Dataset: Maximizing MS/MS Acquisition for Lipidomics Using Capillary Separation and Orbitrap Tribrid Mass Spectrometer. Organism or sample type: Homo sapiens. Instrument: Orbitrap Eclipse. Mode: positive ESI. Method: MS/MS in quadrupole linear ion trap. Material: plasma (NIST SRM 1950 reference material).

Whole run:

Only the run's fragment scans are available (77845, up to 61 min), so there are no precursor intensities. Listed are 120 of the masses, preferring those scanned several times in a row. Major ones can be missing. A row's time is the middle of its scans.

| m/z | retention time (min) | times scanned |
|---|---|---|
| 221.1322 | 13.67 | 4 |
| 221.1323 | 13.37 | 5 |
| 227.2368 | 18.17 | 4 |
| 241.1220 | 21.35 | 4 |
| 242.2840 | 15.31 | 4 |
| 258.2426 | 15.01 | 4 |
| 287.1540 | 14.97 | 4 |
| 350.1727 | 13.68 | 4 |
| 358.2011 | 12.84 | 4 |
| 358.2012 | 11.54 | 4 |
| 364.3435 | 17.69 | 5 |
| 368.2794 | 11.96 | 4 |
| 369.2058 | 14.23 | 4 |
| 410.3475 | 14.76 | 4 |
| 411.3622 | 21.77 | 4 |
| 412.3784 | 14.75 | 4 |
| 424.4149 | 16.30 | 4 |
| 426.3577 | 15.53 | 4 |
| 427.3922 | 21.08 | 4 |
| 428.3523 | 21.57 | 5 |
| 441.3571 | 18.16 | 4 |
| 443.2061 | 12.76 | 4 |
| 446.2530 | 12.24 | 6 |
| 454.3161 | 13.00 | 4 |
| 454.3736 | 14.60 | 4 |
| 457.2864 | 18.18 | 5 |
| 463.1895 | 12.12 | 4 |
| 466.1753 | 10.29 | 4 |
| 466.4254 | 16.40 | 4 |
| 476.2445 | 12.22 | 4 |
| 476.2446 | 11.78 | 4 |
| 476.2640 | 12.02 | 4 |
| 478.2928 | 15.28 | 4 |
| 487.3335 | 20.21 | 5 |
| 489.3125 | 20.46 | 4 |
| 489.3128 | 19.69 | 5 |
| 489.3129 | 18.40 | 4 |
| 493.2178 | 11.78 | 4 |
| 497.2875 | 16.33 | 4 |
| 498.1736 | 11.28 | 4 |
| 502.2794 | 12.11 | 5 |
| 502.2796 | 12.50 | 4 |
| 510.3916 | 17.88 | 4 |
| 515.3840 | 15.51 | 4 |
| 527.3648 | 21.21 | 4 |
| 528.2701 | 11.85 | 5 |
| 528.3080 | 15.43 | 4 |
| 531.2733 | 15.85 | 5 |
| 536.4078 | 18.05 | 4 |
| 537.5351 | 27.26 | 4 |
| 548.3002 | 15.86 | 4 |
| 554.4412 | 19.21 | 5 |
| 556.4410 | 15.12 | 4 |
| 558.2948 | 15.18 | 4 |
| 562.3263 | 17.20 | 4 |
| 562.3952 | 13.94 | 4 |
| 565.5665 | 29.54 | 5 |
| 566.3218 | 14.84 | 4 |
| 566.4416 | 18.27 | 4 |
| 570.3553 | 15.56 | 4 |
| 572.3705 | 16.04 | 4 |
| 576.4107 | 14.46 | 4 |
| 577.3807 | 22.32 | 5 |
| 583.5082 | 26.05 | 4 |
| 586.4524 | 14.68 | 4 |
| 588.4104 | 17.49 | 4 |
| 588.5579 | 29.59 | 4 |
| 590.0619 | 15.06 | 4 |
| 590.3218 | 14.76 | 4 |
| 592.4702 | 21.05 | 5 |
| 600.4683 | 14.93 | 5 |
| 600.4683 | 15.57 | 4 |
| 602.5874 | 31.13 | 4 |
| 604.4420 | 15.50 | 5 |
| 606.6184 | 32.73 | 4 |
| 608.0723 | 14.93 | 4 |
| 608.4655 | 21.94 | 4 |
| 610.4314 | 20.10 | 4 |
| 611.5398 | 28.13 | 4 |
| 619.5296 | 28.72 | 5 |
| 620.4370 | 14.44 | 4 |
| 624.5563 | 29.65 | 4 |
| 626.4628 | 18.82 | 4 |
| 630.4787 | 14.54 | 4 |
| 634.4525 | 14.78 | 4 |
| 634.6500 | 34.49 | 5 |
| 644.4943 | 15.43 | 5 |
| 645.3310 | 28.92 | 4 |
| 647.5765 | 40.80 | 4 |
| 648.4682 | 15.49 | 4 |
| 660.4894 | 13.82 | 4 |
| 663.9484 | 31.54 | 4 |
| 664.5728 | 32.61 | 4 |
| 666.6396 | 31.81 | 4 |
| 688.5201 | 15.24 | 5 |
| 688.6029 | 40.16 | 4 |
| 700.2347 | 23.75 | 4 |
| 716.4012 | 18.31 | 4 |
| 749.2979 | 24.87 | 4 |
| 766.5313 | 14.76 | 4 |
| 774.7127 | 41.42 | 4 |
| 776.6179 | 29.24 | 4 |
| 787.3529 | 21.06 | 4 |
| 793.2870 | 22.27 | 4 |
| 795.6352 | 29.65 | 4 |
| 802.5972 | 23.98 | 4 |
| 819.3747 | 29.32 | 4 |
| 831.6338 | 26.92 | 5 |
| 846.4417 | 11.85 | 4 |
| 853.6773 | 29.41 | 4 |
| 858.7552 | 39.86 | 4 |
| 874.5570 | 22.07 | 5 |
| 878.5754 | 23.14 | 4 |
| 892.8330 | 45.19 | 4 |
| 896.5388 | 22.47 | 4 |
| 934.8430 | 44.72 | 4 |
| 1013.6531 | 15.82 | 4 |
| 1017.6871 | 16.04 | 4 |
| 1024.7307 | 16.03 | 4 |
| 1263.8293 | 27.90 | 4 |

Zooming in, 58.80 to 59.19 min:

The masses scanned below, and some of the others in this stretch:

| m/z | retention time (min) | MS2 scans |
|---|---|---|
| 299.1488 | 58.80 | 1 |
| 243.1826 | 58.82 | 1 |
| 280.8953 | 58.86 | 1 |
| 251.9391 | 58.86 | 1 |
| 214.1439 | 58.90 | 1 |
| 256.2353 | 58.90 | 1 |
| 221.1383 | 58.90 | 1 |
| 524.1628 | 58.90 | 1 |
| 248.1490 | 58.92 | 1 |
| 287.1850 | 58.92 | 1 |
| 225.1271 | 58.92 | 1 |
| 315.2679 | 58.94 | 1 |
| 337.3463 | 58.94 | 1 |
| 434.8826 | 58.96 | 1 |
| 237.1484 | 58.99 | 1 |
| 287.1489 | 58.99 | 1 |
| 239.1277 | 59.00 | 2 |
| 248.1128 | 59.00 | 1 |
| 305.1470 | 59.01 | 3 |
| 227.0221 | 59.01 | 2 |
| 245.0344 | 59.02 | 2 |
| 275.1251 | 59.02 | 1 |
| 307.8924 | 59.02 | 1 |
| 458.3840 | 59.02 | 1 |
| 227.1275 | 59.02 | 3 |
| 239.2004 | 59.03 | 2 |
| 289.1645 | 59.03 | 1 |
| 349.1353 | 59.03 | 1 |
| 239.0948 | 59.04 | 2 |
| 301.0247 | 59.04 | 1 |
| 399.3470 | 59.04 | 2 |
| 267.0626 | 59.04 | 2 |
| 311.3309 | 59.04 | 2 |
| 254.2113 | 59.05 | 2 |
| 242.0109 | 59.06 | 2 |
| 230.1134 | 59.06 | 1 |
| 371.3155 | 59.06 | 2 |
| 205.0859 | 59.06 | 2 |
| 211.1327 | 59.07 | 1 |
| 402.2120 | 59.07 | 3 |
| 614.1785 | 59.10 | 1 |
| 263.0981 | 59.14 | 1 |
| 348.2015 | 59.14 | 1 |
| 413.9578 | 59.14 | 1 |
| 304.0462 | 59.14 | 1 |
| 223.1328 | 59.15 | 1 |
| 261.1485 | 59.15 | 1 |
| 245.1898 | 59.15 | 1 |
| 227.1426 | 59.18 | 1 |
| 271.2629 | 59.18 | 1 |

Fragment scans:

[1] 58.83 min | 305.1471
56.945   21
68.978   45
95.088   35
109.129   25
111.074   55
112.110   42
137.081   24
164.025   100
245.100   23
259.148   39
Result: Tentative composition C14H22N2NaO4+. This scan alone may not settle the call. Much of the strong signal is not assigned to this ion.

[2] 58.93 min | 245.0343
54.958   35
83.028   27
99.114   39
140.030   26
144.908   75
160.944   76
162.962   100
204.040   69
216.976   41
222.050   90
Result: No confident match or formula.

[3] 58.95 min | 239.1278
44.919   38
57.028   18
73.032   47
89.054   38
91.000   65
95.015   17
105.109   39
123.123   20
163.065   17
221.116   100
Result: Tentative composition C13H19O4+.

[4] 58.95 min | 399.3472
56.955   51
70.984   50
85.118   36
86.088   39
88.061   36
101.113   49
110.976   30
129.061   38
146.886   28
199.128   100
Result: Tentative composition C24H47O4+. Much of the strong signal is not assigned to this ion.

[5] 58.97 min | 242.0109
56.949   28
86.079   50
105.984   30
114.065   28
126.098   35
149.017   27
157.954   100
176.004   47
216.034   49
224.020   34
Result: Not annotated.

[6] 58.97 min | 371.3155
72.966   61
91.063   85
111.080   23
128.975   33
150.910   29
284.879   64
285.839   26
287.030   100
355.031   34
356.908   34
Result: Tentative composition C22H43O4+. This scan alone may not settle the call. Much of the strong signal is not assigned to this ion.

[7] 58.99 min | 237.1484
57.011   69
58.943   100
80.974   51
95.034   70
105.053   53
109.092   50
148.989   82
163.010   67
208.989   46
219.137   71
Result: Tentative composition C14H21O3+. Much of the strong signal is not assigned to this ion.

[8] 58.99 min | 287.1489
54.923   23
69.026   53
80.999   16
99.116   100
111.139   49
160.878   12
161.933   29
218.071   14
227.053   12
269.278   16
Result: Tentative composition C14H23O6+. Much of the strong signal is not assigned to this ion.

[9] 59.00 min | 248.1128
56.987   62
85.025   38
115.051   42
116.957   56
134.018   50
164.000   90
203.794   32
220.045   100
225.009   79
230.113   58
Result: Tentative composition C10H18NO6+. Much of the strong signal is not assigned to this ion.

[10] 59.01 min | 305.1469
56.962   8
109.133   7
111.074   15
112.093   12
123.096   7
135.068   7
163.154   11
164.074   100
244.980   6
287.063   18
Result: Tentative composition C14H22N2NaO4+. Another ion of the same compound would help confirm this. Much of the strong signal is not assigned to this ion.

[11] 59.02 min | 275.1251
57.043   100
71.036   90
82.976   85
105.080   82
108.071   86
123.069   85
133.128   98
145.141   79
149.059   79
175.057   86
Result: Unassigned.

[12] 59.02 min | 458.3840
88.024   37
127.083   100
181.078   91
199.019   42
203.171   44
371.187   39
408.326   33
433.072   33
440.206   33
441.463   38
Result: Unknown.

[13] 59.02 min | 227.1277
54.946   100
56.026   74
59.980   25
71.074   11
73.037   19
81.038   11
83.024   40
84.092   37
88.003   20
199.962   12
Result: The ion is C12H19O4+. This scan alone may not settle the call. Much of the strong signal is not assigned to this ion.

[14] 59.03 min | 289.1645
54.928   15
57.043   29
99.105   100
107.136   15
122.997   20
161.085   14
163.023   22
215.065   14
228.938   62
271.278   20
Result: Unknown.

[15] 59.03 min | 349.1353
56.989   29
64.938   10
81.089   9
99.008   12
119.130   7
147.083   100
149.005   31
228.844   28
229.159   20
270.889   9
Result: Tentative composition C22H22O2P+. Much of the strong signal is not assigned to this ion.

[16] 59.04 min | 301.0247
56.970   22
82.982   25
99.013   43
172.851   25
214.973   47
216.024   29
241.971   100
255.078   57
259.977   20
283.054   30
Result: No confident match or formula.

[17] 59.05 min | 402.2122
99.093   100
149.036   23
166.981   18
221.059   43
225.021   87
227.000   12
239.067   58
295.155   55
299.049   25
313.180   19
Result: Reads as siloxane background ion. This scan alone may not settle the call. (p = 0.93)

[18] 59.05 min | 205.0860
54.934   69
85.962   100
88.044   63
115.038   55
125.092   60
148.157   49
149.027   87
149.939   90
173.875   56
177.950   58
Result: Tentative composition C12H13O3+. Much of the strong signal is not assigned to this ion.

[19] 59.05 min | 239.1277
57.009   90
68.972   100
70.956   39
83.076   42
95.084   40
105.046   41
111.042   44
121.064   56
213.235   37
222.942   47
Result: Tentative composition C13H19O4+. This scan alone may not settle the call. Much of the strong signal is not assigned to this ion.

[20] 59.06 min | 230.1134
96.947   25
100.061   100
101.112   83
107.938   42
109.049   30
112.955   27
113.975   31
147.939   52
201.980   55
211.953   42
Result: No annotation.

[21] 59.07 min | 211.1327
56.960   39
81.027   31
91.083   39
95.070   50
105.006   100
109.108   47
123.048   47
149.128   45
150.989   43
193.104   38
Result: Tentative composition C12H19O3+. Another ion of the same compound would help confirm this. Much of the strong signal is not assigned to this ion.

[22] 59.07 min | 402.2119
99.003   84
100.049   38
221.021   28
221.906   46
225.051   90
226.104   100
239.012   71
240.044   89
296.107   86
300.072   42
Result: Reads as siloxane background ion. This scan alone may not settle the call. (p = 0.93)

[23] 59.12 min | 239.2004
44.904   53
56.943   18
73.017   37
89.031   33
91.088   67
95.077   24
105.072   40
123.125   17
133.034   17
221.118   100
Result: Tentative composition C15H27O2+. Much of the strong signal is not assigned to this ion.

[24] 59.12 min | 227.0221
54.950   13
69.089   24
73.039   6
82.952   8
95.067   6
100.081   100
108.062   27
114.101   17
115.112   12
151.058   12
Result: Unassigned.

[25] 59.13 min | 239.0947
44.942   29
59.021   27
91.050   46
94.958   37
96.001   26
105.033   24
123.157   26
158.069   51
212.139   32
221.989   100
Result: Not annotated.

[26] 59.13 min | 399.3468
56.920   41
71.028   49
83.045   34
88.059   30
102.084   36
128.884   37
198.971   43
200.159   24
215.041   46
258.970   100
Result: Tentative composition C24H47O4+. Much of the strong signal is not assigned to this ion.

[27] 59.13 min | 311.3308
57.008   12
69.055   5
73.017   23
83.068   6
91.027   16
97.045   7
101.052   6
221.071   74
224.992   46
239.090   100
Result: Reads as siloxane background ion. This scan alone may not settle the call. (p = 0.93)

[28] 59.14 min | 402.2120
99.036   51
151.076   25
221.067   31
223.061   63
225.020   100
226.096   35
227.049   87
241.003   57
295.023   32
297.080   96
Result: Reads as siloxane background ion. This scan alone may not settle the call. (p = 0.93)

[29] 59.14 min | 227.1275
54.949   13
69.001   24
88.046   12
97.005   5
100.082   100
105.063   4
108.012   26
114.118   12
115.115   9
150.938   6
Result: The ion is C12H19O4+. This scan alone may not settle the call. Much of the strong signal is not assigned to this ion.

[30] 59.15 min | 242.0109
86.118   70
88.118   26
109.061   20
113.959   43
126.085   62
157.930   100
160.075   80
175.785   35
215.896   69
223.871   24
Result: No confident match or formula.

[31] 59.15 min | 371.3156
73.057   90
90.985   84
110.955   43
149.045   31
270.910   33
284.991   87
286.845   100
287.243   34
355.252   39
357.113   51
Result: Tentative composition C22H43O4+. This scan alone may not settle the call. Much of the strong signal is not assigned to this ion.

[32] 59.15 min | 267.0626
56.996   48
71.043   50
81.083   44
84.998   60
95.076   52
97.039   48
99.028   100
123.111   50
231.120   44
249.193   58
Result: Unknown.

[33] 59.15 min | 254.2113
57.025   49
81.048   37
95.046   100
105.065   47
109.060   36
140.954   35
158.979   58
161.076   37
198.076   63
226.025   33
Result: Tentative composition C15H28NO2+. Much of the strong signal is not assigned to this ion.

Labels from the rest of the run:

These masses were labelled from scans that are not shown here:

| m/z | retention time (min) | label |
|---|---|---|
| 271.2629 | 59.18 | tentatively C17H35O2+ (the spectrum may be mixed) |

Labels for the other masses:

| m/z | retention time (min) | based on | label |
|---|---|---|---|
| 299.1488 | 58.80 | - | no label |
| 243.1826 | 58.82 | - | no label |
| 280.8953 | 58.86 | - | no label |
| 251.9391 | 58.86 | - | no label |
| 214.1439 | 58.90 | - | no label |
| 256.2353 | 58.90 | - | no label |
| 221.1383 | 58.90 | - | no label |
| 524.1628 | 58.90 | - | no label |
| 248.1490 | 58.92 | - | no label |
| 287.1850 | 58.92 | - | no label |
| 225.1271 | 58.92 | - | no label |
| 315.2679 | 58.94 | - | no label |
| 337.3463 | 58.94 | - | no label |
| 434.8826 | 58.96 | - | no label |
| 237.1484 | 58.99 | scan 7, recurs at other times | tentatively C14H21O3+ (the spectrum may be mixed) (perhaps background, or a peak's tail) |
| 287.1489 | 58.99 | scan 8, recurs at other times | tentatively C14H23O6+ (the spectrum may be mixed) (perhaps background, or a peak's tail) |
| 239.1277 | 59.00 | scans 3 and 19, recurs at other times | tentatively C13H19O4+ (perhaps background, or a peak's tail) |
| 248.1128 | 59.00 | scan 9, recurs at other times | tentatively C10H18NO6+ (the spectrum may be mixed) (perhaps background, or a peak's tail) |
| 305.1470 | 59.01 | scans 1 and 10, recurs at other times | tentatively C14H22N2NaO4+ (the spectrum may be mixed) (perhaps background, or a peak's tail) |
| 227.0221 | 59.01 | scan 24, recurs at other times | no label (perhaps background, or a peak's tail) |
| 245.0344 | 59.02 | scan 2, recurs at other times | no label (perhaps background, or a peak's tail) |
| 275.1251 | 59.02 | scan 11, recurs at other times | no label (perhaps background, or a peak's tail) |
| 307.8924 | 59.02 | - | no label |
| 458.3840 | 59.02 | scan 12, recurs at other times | no label (perhaps background, or a peak's tail) |
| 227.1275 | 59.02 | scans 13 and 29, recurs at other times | probably C12H19O4+ (the spectrum may be mixed) (perhaps background, or a peak's tail) |
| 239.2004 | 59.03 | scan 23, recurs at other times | tentatively C15H27O2+ (the spectrum may be mixed) (perhaps background, or a peak's tail) |
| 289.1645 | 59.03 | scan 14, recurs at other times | no label (perhaps background, or a peak's tail) |
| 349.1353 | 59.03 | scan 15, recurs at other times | tentatively C22H22O2P+ (the spectrum may be mixed) (perhaps background, or a peak's tail) |
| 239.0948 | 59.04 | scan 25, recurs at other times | no label (perhaps background, or a peak's tail) |
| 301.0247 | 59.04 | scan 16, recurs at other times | no label (perhaps background, or a peak's tail) |
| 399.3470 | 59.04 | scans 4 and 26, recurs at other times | tentatively C24H47O4+ (the spectrum may be mixed) (perhaps background, or a peak's tail) |
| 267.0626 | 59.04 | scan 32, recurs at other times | no label (perhaps background, or a peak's tail) |
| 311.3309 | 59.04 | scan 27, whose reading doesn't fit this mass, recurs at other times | no label (perhaps background, or a peak's tail) |
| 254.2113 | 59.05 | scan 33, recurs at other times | tentatively C15H28NO2+ (the spectrum may be mixed) (perhaps background, or a peak's tail) |
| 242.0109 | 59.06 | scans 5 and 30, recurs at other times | no label (perhaps background, or a peak's tail) |
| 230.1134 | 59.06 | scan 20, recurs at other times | no label (perhaps background, or a peak's tail) |
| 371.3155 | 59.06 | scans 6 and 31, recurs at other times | tentatively C22H43O4+ (the spectrum may be mixed) (perhaps background, or a peak's tail) |
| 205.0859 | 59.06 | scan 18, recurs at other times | tentatively C12H13O3+ (the spectrum may be mixed) (perhaps background, or a peak's tail) |
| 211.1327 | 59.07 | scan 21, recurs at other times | tentatively C12H19O3+ (the spectrum may be mixed) (perhaps background, or a peak's tail) |
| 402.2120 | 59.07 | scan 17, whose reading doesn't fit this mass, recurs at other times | no label (perhaps background, or a peak's tail) |
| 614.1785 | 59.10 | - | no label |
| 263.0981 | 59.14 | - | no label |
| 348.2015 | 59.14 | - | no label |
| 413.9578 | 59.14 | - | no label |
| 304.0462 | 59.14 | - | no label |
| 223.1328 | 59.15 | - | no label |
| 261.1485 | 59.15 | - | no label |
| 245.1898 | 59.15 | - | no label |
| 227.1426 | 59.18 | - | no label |